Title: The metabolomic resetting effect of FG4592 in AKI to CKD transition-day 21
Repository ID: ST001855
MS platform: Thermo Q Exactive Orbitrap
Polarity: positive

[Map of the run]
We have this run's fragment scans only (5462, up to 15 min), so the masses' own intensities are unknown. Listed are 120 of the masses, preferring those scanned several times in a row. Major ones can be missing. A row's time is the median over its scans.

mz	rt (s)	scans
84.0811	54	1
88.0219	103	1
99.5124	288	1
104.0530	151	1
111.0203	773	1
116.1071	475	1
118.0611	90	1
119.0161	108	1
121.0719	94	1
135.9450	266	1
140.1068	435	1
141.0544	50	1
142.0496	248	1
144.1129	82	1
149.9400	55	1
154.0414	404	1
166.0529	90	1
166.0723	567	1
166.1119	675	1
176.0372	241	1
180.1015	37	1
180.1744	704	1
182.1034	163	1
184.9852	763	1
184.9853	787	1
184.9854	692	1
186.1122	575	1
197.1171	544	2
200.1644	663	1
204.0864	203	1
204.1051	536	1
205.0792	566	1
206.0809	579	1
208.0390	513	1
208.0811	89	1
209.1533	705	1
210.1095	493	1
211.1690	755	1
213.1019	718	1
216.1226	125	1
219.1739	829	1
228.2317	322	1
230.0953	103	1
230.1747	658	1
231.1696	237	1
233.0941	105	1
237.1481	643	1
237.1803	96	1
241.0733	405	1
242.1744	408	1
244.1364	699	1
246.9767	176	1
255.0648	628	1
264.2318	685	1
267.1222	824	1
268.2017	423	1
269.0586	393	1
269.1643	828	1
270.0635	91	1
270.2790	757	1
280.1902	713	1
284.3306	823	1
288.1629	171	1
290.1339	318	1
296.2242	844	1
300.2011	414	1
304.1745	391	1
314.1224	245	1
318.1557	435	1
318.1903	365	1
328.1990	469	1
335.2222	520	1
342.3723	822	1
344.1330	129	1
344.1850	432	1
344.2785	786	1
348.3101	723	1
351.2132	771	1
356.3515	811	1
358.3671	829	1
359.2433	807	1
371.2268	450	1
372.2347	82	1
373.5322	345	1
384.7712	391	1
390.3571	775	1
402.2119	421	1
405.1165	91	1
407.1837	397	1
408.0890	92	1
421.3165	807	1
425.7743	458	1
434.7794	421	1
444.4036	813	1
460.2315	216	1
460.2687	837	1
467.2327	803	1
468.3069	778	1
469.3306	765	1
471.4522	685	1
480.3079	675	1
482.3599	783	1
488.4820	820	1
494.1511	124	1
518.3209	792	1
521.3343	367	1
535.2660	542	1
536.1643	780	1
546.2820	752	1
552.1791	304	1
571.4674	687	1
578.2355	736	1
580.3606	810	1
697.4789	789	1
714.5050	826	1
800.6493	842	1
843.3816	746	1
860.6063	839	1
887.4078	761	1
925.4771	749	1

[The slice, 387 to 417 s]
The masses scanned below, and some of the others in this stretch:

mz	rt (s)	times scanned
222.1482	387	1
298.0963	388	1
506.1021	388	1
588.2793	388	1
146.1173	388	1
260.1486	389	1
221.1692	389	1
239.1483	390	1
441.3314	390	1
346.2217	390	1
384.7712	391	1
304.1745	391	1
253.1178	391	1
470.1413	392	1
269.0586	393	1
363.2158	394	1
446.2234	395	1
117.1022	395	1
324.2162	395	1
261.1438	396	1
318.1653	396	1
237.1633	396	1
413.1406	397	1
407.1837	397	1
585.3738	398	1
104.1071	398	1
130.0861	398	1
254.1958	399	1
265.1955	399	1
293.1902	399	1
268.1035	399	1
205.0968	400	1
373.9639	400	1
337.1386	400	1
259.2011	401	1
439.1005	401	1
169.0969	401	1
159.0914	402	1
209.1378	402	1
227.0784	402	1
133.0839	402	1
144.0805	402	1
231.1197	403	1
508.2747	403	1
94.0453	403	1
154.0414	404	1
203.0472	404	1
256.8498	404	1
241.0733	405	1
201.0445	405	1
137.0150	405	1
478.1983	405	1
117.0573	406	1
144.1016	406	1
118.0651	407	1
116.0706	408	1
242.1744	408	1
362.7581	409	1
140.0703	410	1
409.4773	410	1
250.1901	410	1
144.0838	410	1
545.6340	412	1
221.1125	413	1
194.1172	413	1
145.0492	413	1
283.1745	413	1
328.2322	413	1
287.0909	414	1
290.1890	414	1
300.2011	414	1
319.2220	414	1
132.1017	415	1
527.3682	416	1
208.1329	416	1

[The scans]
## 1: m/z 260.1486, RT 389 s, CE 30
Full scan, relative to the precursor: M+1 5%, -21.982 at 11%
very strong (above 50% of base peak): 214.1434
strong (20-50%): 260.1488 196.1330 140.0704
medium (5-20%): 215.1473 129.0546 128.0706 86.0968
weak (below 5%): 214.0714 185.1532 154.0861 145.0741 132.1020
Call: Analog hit: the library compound | CC(C)CC(NCCCCCC(=O)O)C(=O)O | [M+H]+ | delta +13.9793 | +O -H2. That gives C12H21NO5 ([M+H]+). Most simply CH2 oxidized to a carbonyl, position undetermined. The link is tentative.
Fragment ions:
- 86.0968 = C5H12N+
- 128.0706 = C6H10NO2+
- 129.0546 = C6H9O3+
- 132.1020 = C6H14NO2+
- 140.0704 = C7H10NO2+
- 154.0861 = C8H12NO2+
- 196.1330 = C11H18NO2+
- 214.1434 = C11H20NO3+
- 260.1488 = C12H22NO5+ precursor

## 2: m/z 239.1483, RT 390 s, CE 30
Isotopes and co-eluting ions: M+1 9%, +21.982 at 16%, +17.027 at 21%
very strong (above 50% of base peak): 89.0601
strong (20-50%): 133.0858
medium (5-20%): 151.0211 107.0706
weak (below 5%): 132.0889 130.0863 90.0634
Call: The ion is C10H23O6+. Confidence 1.00. Likely class: Organooxygen compounds. Possibly formed in the source.
Fragment ions:
- 89.0601 = C4H9O2+
- 107.0706 = C4H11O3+
- 133.0858 = C6H13O3+

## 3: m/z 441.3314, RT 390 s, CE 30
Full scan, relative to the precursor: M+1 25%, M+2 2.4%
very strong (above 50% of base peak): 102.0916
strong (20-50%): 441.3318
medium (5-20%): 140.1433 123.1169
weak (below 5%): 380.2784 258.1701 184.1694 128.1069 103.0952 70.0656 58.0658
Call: C24H45N2O5+; most likely C24H44N2O5 as [M+H]+. No structure assigned. Confidence 0.90. Likely class: Piperidines.
Fragment ions:
- 102.0916 = C5H12NO+
- 123.1169 = C9H15+
- 140.1433 = C9H18N+
- 258.1701 = C13H24NO4+
- 441.3318 = C24H45N2O5+ precursor
Chance of each structure for C24H44N2O5 [M+H]+:
- CC1(C)CC(OC(=O)CCC(=O)OC2CC(C)(C)N(CCO)C(C)(C)C2)CC(C)(C)N1 (in silico) 0.16
- none of these 0.84

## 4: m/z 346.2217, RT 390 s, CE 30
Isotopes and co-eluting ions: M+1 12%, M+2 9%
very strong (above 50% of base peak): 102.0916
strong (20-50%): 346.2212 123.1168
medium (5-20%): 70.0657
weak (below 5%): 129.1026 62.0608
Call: The ion is C17H32NO6+. Confidence 0.99.
Fragment ions:
- 62.0608 = C2H8NO+
- 70.0657 = C4H8N+
- 102.0916 = C5H12NO+
- 123.1168 = C9H15+
- 346.2212 = C17H32NO6+ precursor

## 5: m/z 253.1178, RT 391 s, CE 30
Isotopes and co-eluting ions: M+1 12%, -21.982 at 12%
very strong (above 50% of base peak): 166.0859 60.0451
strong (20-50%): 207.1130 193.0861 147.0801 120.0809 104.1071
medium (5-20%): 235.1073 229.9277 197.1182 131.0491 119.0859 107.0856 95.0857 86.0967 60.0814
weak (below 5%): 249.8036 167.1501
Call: [M+H]+ of C12H16N2O4: Ser-phe, NC(CO)C(=O)NC(Cc1ccccc1)C(=O)O, or an isomer much like it. Confidence 0.94. Likely class: Carboxylic acids and derivatives.
Fragment ions:
- 60.0451 = C2H6NO+
- 60.0814 = C3H10N+
- 86.0967 = C5H12N+
- 95.0857 = C7H11+
- 107.0856 = C8H11+
- 119.0859 = C9H11+
- 120.0809 = C8H10N+
- 131.0491 = C9H7O+
- 147.0801 = C10H11O+
- 166.0859 = C9H12NO2+
- 193.0861 = C11H13O3+
- 197.1182 = C11H17O3+
- 207.1130 = C11H15N2O2+
- 235.1073 = C12H15N2O3+

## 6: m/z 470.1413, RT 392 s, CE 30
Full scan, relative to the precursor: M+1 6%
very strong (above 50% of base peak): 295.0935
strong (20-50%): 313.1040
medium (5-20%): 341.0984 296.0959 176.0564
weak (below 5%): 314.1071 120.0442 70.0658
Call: C20H20N7O7+; most likely C20H19N7O7 as [M+H]+. No structure assigned. Confidence 0.98. Likely class: Carboxylic acids and derivatives.
Chance of each structure for C20H19N7O7 [M+H]+:
- N=c1nc(O)c2nc(CN(C=O)c3ccc(C(=O)NC(CCC(=O)O)C(=O)O)cc3)cnc2[nH]1 0.45
- none of these 0.55

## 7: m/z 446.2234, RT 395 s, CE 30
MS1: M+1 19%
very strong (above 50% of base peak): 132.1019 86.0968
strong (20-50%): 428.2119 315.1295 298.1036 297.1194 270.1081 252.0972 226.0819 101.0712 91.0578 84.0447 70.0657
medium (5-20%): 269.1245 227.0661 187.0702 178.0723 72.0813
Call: C18H32N5O8+; most likely C18H31N5O8 as [M+H]+. No structure assigned. Confidence 0.99.
Fragment ions:
- 70.0657 = C4H8N+
- 72.0813 = C4H10N+
- 84.0447 = C4H6NO+
- 86.0968 = C5H12N+
- 101.0712 = C4H9N2O+
- 132.1019 = C6H14NO2+
- 178.0723 = C7H8N5O+
- 226.0819 = C9H12N3O4+
- 227.0661 = C9H11N2O5+
- 269.1245 = C11H17N4O4+
- 270.1081 = C11H16N3O5+
- 297.1194 = C12H17N4O5+
- 298.1036 = C12H16N3O6+
- 315.1295 = C12H19N4O6+

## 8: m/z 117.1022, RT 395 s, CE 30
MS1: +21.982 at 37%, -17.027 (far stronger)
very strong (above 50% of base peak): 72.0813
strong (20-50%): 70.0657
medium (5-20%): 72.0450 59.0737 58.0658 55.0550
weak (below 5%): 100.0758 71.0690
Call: The ion is C5H13N2O+. Confidence 1.00.
Fragment ions:
- 55.0550 = C4H7+
- 58.0658 = C3H8N+
- 70.0657 = C4H8N+
- 72.0450 = C3H6NO+
- 72.0813 = C4H10N+

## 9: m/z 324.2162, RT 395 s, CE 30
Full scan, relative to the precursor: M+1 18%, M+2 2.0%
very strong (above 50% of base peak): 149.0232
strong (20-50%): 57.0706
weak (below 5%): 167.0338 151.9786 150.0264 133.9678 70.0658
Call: C18H30NO4+; most likely C18H26O4 as [M+NH4]+. No structure assigned. Confidence 0.96. Likely class: Benzene and substituted derivatives.
Fragment ions:
- 57.0706 = C4H9+
- 149.0232 = C8H5O3+

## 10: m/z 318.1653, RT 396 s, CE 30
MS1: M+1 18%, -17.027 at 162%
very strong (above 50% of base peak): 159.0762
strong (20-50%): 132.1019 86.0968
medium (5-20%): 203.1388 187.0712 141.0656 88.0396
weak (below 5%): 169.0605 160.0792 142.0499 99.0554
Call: C13H24N3O6+; most likely C13H23N3O6 as [M+H]+. No structure assigned. Confidence 1.00. Likely class: Polypeptides.
Fragment ions:
- 86.0968 = C5H12N+
- 88.0396 = C3H6NO2+
- 132.1019 = C6H14NO2+
- 141.0656 = C6H9N2O2+
- 159.0762 = C6H11N2O3+
- 187.0712 = C7H11N2O4+
- 203.1388 = C9H19N2O3+
Chance of each structure for C13H23N3O6 [M+H]+:
- Asp-Ala-Leu, CC(C)CC(NC(=O)C(C)NC(=O)C(N)CC(=O)O)C(=O)O 0.18
- Asp-Ala-Ile, CCC(C)C(NC(=O)C(C)NC(=O)C(N)CC(=O)O)C(=O)O 0.11
- none of these 0.71

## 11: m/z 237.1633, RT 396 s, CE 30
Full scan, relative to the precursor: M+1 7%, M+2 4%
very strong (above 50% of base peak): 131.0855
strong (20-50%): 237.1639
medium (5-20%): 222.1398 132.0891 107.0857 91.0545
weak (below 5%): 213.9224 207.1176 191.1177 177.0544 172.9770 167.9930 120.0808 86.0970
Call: The ion is C18H21+. Confidence 0.99.
Fragment ions:
- 91.0545 = C7H7+
- 107.0857 = C8H11+
- 131.0855 = C10H11+
- 222.1398 = C17H18+•
- 237.1639 = C18H21+ precursor
Chance of each structure:
- 1,1-bis(3,5-dimethylphenyl)ethanol, Cc1cc(C)cc(C(C)(O)c2cc(C)cc(C)c2)c1 as [M+H-H2O]+ 0.08
- 4-[1-(3,4-dimethylphenyl)ethenyl]-1,2-dimethylbenzene, C=C(c1ccc(C)c(C)c1)c1ccc(C)c(C)c1 as [M+H]+ 0.05
- 1-[1-(3,5-dimethylphenyl)ethenyl]-3,5-dimethylbenzene, C=C(c1cc(C)cc(C)c1)c1cc(C)cc(C)c1 as [M+H]+ 0.04
- 1,1-bis(2,5-dimethylphenyl)ethanol, Cc1ccc(C)c(C(C)(O)c2cc(C)ccc2C)c1 as [M+H-H2O]+ 0.03
- none of these 0.80

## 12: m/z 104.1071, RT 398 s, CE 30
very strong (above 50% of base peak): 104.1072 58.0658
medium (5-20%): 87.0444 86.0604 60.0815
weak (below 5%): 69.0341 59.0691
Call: The ion is C5H14NO+. Confidence 1.00. Likely class: Organonitrogen compounds.
Fragment ions:
- 58.0658 = C3H8N+
- 60.0815 = C3H10N+
- 104.1072 = C5H14NO+ precursor

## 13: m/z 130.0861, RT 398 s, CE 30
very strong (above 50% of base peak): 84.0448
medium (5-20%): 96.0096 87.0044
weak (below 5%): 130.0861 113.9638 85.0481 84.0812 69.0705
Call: The ion is C6H12NO2+. Confidence 1.00.
Fragment ions:
- 84.0448 = C4H6NO+
- 84.0812 = C5H10N+
- 130.0861 = C6H12NO2+ precursor

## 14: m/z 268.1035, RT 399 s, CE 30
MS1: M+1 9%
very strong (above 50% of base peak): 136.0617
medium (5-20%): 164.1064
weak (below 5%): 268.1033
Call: Tentative composition C10H14N5O4+. Confidence 0.74.
Fragment ions:
- 136.0617 = C5H6N5+
- 268.1033 = C10H14N5O4+ precursor
Chance of each structure for C10H13N5O4 [M+H]+:
- 2-(hydroxymethyl)-5-(2-imino-1H-purin-9-yl)oxolane-3,4-diol, N=c1nc2c(c[nH]1)ncn2C1OC(CO)C(O)C1O 0.14
- Adenosine, Nc1ncnc2c1ncn2C1OC(CO)C(O)C1O 0.06
- Nc1nncc2c1ncn2C1OC(CO)C(O)C1O 0.03
- none of these 0.77

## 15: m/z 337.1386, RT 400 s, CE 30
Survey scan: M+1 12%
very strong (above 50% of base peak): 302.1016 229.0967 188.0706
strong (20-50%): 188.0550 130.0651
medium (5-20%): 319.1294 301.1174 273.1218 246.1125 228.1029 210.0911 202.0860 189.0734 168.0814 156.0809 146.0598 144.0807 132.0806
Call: C16H21N2O6+; most likely C16H20N2O6 as [M+H]+. No structure assigned. Confidence 0.98.
Fragment ions:
- 130.0651 = C9H8N+
- 132.0806 = C9H10N+
- 144.0807 = C10H10N+
- 146.0598 = C9H8NO+
- 156.0809 = C11H10N+
- 168.0814 = C12H10N+
- 188.0550 = C7H10NO5+
- 188.0706 = C11H10NO2+
- 202.0860 = C12H12NO2+
- 210.0911 = C14H12NO+
- 228.1029 = C14H14NO2+
- 229.0967 = C13H13N2O2+
- 246.1125 = C14H16NO3+
- 319.1294 = C16H19N2O5+
Chance of each structure for C16H20N2O6 [M+H]+:
- NC(Cc1cn(C2OCC(O)C(O)C2O)c2ccccc12)C(=O)O 0.08
- NC(Cc1c(C2OCC(O)C(O)C2O)[nH]c2ccccc12)C(=O)O 0.08
- NC(Cc1cn(C2OC(CO)C(O)C2O)c2ccccc12)C(=O)O (in silico) 0.05
- O=C(O)C1Cc2c([nH]c3ccccc23)C(C(O)C(O)C(O)CO)N1 0.05
- none of these 0.74

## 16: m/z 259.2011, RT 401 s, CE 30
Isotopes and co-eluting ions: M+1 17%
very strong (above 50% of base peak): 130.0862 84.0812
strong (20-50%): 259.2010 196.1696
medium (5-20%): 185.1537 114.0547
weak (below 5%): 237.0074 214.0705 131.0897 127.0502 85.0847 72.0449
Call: C13H27N2O3+; most likely C13H26N2O3 as [M+H]+. No structure assigned. Confidence 0.96. Likely class: Carboxylic acids and derivatives.
Fragment ions:
- 72.0449 = C3H6NO+
- 84.0812 = C5H10N+
- 114.0547 = C5H8NO2+
- 130.0862 = C6H12NO2+
- 185.1537 = C11H21O2+
- 196.1696 = C12H22NO+
- 259.2010 = C13H27N2O3+ precursor

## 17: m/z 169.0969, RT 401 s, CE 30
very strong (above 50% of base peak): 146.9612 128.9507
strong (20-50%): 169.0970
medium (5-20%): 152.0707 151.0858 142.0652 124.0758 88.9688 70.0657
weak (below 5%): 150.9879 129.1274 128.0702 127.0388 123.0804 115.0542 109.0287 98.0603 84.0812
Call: Tentative composition C8H13N2O2+. Some main peaks are unassigned, so the spectrum may be mixed. The spectrum may be mixed.

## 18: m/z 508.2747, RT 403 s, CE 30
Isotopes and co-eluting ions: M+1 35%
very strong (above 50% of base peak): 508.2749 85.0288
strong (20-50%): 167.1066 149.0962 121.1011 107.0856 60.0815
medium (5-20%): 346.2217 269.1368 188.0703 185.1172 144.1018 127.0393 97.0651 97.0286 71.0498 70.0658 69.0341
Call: By mass alone: 149.0962 C10H13O+, 144.1018 C7H14NO2+, 127.0393 C6H7O3+, 121.1011 C9H13+, 107.0856 C8H11+, 97.0651 C6H9O+, 97.0286 C5H5O2+, 85.0288 C4H5O2+. Commonly read as 85.0288 (the acylcarnitine marker), though other structures fit. Formula: undetermined. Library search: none.

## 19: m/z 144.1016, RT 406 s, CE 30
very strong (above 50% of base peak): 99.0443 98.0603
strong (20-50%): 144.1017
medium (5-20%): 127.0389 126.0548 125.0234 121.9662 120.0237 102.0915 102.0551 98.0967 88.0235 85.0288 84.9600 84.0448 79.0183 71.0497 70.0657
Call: The ion is C7H14NO2+. Confidence 0.99.
Fragment ions:
- 70.0657 = C4H8N+
- 71.0497 = C4H7O+
- 79.0183 = C5H3O+
- 84.0448 = C4H6NO+
- 85.0288 = C4H5O2+
- 98.0603 = C5H8NO+
- 98.0967 = C6H12N+
- 99.0443 = C5H7O2+
- 102.0551 = C4H8NO2+
- 102.0915 = C5H12NO+
- 144.1017 = C7H14NO2+ precursor

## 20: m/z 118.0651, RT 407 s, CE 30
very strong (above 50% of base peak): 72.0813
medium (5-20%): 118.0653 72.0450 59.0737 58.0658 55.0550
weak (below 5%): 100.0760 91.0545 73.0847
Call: The ion is C8H8N+. The spectrum may be mixed.

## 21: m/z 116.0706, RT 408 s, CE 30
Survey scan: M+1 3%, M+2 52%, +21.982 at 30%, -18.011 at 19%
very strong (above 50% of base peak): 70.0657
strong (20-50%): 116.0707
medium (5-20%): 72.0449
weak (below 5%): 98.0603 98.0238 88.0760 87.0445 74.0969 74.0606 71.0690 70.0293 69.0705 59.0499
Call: The ion is C5H10NO2+. Confidence 1.00. Likely class: Carboxylic acids and derivatives.
Fragment ions:
- 70.0657 = C4H8N+
- 72.0449 = C3H6NO+
- 116.0707 = C5H10NO2+ precursor

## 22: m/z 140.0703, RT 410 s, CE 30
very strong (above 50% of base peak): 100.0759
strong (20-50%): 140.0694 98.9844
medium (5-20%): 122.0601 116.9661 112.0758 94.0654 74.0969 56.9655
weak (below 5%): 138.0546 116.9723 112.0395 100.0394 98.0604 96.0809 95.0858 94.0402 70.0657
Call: The ion is C7H10NO2+. Confidence 0.94.
Fragment ions:
- 94.0654 = C6H8N+
- 112.0758 = C6H10NO+
- 122.0601 = C7H8NO+
- 140.0694 = C7H10NO2+ precursor

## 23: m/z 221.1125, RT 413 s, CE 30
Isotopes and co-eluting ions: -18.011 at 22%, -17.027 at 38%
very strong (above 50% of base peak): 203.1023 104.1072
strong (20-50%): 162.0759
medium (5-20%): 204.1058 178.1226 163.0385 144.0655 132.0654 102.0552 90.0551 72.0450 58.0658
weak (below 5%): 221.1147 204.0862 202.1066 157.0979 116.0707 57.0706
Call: C8H17N2O5+; most likely C8H16N2O5 as [M+H]+. No structure assigned. Confidence 0.85.
Fragment ions:
- 58.0658 = C3H8N+
- 72.0450 = C3H6NO+
- 90.0551 = C3H8NO2+
- 102.0552 = C4H8NO2+
- 104.1072 = C5H14NO+
- 132.0654 = C5H10NO3+
- 144.0655 = C6H10NO3+
- 162.0759 = C6H12NO4+
- 203.1023 = C8H15N2O4+
- 221.1147 = C8H17N2O5+ precursor
Chance of each structure for C8H16N2O5 [M+H]+:
- 5-amino-2-(2,3-dihydroxypropylamino)-5-oxopentanoic acid, NC(=O)CCC(NCC(O)CO)C(=O)O 0.08
- CC(NC(CCC(N)=O)C(=O)O)C(O)O 0.06
- none of these 0.86

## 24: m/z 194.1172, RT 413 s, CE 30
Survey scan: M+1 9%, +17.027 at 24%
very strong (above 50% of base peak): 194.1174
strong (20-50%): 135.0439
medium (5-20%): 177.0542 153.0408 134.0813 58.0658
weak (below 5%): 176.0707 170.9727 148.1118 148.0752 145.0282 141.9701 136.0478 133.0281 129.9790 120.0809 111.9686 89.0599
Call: The ion is C11H16NO2+. Confidence 0.99.
Fragment ions:
- 58.0658 = C3H8N+
- 120.0809 = C8H10N+
- 135.0439 = C8H7O2+
- 148.0752 = C9H10NO+
- 148.1118 = C10H14N+
- 194.1174 = C11H16NO2+ precursor

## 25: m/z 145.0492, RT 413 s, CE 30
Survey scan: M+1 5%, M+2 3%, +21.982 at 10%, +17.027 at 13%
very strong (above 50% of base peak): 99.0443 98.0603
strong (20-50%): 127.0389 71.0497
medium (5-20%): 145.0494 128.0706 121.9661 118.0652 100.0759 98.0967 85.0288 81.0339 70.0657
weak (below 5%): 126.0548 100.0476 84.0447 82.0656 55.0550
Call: The ion is C6H9O4+. Confidence 1.00.
Fragment ions:
- 55.0550 = C4H7+
- 71.0497 = C4H7O+
- 81.0339 = C5H5O+
- 85.0288 = C4H5O2+
- 99.0443 = C5H7O2+
- 127.0389 = C6H7O3+
- 145.0494 = C6H9O4+ precursor

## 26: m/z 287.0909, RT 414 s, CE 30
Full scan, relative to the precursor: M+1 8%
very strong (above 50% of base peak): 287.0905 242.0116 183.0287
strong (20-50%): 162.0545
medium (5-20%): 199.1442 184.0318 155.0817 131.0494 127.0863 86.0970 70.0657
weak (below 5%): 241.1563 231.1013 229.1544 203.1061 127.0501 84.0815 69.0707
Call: C16H15O5+; most likely C16H14O5 as [M+H]+. No structure assigned. Confidence 0.96.
Fragment ions:
- 131.0494 = C9H7O+
- 183.0287 = C8H7O5+
- 287.0905 = C16H15O5+ precursor

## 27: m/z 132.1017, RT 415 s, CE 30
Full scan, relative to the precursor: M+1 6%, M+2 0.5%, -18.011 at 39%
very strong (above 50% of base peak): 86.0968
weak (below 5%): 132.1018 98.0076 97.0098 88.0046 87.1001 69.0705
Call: C6H14NO2+; most likely C6H13NO2 as [M+H]+. No structure assigned. Confidence 0.98. Likely class: Carboxylic acids and derivatives.
Fragment ions:
- 86.0968 = C5H12N+
- 132.1018 = C6H14NO2+ precursor
Chance of each structure for C6H13NO2 [M+H]+:
- Leucine, CC(C)CC(N)C(=O)O 0.13
- Isoleucine, CCC(C)C(N)C(=O)O 0.06
- Norleucine, CCCCC(N)C(=O)O 0.04
- none of these 0.77

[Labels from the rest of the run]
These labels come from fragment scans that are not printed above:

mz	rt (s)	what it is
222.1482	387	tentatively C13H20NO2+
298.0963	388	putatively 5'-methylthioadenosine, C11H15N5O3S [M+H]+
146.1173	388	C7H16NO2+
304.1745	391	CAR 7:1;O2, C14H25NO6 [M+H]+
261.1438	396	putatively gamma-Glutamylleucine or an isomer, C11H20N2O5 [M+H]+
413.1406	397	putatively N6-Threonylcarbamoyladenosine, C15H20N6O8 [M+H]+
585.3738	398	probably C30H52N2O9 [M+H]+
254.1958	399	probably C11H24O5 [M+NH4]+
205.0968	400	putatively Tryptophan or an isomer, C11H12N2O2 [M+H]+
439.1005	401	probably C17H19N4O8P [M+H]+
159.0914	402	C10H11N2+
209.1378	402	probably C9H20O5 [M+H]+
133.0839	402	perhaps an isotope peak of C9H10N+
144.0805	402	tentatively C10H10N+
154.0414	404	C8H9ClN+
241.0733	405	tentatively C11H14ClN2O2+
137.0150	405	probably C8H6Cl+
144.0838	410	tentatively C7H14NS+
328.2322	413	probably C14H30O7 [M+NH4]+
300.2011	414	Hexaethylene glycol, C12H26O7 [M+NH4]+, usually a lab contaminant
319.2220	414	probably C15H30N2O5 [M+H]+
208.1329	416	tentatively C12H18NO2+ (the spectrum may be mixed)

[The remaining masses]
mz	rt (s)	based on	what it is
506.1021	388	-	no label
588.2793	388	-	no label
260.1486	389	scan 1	probably C12H21NO5 [M+H]+
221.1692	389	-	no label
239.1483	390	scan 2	C10H23O6+, in a PEG-type series, so probably a contaminant
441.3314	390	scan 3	probably C24H44N2O5 [M+H]+
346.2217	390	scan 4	C17H32NO6+
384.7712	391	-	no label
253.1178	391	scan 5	Ser-phe or an isomer, C12H16N2O4 [M+H]+
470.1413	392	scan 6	probably C20H19N7O7 [M+H]+
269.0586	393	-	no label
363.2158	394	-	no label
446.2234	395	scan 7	probably C18H31N5O8 [M+H]+
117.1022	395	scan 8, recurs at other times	C5H13N2O+ (perhaps background, or a peak's tail)
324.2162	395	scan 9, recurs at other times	probably C18H26O4 [M+NH4]+ (perhaps background, or a peak's tail)
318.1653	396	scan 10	probably C13H23N3O6 [M+H]+
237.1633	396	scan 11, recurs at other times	C18H21+ (perhaps background, or a peak's tail)
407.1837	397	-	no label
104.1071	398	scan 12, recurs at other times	C5H14NO+ (perhaps background, or a peak's tail)
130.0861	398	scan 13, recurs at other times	C6H12NO2+ (perhaps background, or a peak's tail)
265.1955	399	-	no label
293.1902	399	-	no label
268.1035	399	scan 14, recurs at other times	tentatively C10H14N5O4+ (perhaps background, or a peak's tail)
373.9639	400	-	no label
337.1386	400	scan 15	probably C16H20N2O6 [M+H]+
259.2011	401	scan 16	probably C13H26N2O3 [M+H]+
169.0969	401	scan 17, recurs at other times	tentatively C8H13N2O2+ (the spectrum may be mixed) (perhaps background, or a peak's tail)
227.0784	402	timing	probably [M+Na]+ of the molecule that gives 205.0968 (putatively Tryptophan or an isomer)
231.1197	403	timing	probably [M+Na]+ of the molecule that gives 209.1378 (C9H20O5)
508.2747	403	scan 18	no label
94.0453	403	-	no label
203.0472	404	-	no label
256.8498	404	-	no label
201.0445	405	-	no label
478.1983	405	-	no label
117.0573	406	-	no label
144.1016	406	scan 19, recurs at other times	C7H14NO2+ (perhaps background, or a peak's tail)
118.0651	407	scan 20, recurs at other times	probably C8H8N+ (the spectrum may be mixed) (perhaps background, or a peak's tail)
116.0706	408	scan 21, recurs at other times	C5H10NO2+ (perhaps background, or a peak's tail)
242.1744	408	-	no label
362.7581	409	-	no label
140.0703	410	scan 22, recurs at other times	C7H10NO2+ (perhaps background, or a peak's tail)
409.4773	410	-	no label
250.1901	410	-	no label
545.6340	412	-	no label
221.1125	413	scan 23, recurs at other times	probably C8H16N2O5 [M+H]+ (perhaps background, or a peak's tail)
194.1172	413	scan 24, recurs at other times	C11H16NO2+ (perhaps background, or a peak's tail)
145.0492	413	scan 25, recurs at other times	C6H9O4+ (perhaps background, or a peak's tail)
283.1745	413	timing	probably [M+H]+ of the molecule that gives 300.2011 (Hexaethylene glycol), usually a lab contaminant
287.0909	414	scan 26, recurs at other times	probably C16H14O5 [M+H]+ (perhaps background, or a peak's tail)
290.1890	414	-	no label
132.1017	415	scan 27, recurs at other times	probably C6H13NO2 [M+H]+ (perhaps background, or a peak's tail)
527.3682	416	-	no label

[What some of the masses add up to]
- At 400 s, 2 masses probably come from one molecule, putatively Tryptophan or an isomer (C11H12N2O2): 205.0968 [M+H]+ and 227.0784 [M+Na]+.
- At 402 s, 2 masses probably come from one molecule, C9H20O5: 209.1378 [M+H]+ and 231.1197 [M+Na]+.
- At 414 s, 2 masses probably come from one molecule, Hexaethylene glycol (C12H26O7), usually a lab contaminant: 300.2011 [M+NH4]+ and 283.1745 [M+H]+.